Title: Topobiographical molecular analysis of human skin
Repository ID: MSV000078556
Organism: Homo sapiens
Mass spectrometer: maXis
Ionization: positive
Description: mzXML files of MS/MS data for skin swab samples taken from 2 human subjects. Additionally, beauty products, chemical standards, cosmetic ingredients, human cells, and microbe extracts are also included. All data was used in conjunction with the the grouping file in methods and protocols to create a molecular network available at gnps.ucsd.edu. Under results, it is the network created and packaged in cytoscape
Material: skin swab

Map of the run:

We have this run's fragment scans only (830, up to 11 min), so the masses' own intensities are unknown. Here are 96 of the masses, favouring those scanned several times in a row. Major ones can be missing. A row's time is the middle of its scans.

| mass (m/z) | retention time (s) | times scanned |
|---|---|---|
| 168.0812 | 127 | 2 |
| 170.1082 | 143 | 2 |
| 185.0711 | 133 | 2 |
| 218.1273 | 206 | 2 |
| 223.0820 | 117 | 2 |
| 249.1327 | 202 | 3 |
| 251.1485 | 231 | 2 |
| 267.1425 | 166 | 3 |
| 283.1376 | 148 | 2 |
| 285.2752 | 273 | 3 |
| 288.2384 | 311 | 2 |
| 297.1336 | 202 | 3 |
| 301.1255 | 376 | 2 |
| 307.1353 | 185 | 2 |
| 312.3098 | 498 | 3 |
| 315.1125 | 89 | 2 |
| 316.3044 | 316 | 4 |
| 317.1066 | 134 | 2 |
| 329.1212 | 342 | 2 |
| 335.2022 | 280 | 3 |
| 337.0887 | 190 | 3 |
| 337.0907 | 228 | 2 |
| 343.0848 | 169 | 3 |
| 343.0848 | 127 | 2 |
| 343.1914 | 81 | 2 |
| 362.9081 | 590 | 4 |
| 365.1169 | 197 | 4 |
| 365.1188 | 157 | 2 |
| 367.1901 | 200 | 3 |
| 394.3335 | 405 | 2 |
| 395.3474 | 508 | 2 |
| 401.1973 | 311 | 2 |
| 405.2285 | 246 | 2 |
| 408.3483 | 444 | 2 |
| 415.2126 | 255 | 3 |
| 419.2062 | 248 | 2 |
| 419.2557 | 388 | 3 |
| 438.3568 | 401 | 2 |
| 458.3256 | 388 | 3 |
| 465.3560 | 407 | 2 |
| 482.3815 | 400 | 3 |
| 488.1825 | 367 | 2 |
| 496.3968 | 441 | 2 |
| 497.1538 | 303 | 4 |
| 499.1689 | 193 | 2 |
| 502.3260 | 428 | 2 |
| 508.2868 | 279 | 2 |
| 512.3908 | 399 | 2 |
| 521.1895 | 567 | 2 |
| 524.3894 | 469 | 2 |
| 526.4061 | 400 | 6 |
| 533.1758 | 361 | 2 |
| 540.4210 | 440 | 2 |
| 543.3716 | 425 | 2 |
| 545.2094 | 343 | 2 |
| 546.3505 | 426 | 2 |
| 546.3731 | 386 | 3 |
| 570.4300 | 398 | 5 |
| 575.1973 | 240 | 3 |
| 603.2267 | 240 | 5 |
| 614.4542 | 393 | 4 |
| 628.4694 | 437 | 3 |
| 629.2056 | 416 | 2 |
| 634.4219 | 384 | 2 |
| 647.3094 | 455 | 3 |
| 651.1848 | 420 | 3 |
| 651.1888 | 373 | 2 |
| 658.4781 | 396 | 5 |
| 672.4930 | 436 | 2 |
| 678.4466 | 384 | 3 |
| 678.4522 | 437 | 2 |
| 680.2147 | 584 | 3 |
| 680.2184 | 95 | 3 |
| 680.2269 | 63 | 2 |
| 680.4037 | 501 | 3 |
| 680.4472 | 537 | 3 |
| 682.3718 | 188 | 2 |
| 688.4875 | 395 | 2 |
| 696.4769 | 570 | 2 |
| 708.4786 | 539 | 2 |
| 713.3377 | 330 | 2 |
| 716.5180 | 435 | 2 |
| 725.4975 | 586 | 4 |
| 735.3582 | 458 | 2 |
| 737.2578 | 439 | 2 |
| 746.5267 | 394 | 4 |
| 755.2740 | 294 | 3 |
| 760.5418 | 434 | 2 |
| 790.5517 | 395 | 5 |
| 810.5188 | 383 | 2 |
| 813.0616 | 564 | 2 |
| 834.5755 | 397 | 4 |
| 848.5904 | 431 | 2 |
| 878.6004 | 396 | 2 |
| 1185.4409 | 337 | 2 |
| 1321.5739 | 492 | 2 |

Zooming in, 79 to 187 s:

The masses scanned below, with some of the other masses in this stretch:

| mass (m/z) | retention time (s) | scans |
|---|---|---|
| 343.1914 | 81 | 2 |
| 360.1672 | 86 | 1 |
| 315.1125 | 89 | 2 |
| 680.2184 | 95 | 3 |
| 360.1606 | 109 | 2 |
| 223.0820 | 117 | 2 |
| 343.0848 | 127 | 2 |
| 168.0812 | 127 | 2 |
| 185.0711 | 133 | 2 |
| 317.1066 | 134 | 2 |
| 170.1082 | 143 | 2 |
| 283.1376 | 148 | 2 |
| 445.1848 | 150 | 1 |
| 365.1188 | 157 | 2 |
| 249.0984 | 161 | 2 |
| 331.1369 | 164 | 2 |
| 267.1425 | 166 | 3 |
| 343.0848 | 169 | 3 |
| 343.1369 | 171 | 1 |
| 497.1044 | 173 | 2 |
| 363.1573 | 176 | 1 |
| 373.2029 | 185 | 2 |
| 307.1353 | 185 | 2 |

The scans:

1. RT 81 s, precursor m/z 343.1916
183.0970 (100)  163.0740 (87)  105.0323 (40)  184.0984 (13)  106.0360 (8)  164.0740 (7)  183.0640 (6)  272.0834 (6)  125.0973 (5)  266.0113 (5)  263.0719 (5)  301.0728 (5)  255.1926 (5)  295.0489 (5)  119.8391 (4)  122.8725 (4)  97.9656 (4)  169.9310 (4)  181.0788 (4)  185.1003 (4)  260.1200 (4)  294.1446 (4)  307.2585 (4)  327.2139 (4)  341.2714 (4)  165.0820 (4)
Ion formula probably C21H27O4+.
Fragment ions: 183.0640 C9H11O4+; 163.0740 C10H11O2+; 125.0973 C8H13O+; 105.0323 C7H5O+

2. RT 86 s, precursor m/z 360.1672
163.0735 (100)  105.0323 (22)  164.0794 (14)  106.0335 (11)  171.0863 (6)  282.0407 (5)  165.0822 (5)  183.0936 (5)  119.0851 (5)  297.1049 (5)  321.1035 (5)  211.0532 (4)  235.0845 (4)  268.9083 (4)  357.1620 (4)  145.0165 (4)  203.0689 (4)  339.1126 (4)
Likely formula C16H22O8 ([M+NH4]+, ion C16H26NO8+). This scan alone may not settle the call.
Fragment ions: 163.0735 C10H11O2+; 119.0851 C9H11+; 105.0323 C7H5O+

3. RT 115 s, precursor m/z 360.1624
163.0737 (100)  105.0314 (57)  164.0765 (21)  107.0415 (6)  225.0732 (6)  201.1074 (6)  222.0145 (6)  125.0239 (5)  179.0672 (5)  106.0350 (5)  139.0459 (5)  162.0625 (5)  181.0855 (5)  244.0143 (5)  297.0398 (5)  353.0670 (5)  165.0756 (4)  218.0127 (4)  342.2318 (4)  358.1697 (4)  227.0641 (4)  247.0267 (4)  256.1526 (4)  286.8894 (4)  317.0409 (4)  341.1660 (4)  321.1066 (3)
Likely formula C16H22O8 ([M+NH4]+, ion C16H26NO8+). This scan alone may not settle the call.
Fragment ions: 256.1526 C13H22NO4+; 225.0732 C11H13O5+; 181.0855 C10H13O3+; 179.0672 C10H11O3+; 163.0737 C10H11O2+; 125.0239 C6H5O3+; 105.0314 C7H5O+

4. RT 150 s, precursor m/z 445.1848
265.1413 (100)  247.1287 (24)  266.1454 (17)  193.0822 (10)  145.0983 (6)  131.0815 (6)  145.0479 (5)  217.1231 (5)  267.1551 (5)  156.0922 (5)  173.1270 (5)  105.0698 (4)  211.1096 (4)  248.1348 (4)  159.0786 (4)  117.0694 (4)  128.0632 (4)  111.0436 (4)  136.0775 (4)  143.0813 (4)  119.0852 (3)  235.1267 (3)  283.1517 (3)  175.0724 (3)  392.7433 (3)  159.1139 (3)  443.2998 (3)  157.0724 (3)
Ion formula probably C22H30NaO8+. This scan alone may not settle the call.
Fragment ions: 217.1231 C14H17O2+; 193.0822 C9H14NaO3+; 105.0698 C8H9+

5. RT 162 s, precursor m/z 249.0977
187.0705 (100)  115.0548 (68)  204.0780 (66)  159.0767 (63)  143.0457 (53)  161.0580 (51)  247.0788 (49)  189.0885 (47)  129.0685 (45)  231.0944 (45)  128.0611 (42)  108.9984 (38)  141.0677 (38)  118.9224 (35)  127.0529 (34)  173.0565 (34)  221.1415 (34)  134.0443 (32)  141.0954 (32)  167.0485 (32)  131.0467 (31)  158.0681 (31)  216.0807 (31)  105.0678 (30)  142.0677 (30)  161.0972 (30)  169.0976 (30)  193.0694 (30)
Ion formula probably C10H17O7+. This scan alone may not settle the call.

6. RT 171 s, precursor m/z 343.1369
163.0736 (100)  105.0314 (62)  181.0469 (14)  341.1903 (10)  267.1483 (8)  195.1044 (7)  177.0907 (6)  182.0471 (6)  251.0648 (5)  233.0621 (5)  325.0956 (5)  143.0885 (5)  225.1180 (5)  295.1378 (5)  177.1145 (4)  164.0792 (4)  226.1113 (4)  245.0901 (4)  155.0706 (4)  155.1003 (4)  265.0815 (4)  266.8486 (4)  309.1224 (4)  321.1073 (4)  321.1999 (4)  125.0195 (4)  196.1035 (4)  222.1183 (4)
Ion formula probably C17H19N4O4+. This scan alone may not settle the call.
Fragment ions: 245.0901 C13H13N2O3+ loss of C4H6N2O; 177.0907 C11H13O2+; 163.0736 C10H11O2+; 155.0706 C8H11O3+

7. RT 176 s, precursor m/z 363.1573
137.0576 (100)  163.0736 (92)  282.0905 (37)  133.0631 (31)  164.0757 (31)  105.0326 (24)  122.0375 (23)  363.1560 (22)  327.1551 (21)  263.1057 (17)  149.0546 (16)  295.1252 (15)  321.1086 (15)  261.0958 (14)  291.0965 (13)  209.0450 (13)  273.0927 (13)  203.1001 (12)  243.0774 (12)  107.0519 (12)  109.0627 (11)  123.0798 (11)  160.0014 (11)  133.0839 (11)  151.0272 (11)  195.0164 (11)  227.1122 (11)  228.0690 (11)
Ion formula probably C20H24FO5+. This scan alone may not settle the call.
Fragment ions: 363.1560 precursor; 321.1086 C17H18FO5+ loss of C3H6; 273.0927 C16H14FO3+ loss of C4H10O2; 209.0450 C10H9O5+; 137.0576 C8H9O2+; 133.0631 C9H9O+; 109.0627 C7H9O+

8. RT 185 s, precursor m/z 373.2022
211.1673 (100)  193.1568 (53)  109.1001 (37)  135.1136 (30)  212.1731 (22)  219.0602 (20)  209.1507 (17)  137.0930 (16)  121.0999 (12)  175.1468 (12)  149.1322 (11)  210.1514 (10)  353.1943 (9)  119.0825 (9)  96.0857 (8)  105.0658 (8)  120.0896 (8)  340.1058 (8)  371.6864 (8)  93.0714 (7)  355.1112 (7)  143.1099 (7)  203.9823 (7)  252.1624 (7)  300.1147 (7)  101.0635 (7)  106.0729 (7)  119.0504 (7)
Ion formula probably C22H29O5+.
Candidates for C22H28O5 [M+H]+, with the chance of each: 0.19 Marmin acetonide, CC(=CCOc1ccc2ccc(=O)oc2c1)CCC1OC(C)(C)OC1(C)C; 0.81 something else
Fragment ions: 211.1673 C13H23O2+; 209.1507 C13H21O2+; 193.1568 C13H21O+; 175.1468 C13H19+; 149.1322 C11H17+; 121.0999 C9H13+; 109.1001 C8H13+

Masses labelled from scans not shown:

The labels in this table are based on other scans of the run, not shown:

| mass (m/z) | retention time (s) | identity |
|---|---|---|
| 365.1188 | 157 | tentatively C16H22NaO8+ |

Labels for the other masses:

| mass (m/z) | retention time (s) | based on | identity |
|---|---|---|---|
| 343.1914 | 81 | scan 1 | tentatively C21H27O4+ |
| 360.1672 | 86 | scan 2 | probably C16H22O8 [M+NH4]+ |
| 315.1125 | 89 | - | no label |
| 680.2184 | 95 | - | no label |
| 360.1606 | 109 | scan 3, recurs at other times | probably C16H22O8 [M+NH4]+ (perhaps background, or a peak's tail) |
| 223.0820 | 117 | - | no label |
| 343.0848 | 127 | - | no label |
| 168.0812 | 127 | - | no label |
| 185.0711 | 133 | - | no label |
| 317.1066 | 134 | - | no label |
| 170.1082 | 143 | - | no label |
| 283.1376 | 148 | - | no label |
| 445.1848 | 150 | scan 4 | tentatively C22H30NaO8+ |
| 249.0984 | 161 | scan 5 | tentatively C10H17O7+ |
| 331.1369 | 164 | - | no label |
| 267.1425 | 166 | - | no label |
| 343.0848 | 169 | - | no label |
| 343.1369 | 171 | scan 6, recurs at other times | tentatively C17H19N4O4+ (perhaps background, or a peak's tail) |
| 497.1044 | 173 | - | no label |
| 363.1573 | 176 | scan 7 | tentatively C20H24FO5+ |
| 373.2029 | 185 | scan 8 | tentatively C22H29O5+ |
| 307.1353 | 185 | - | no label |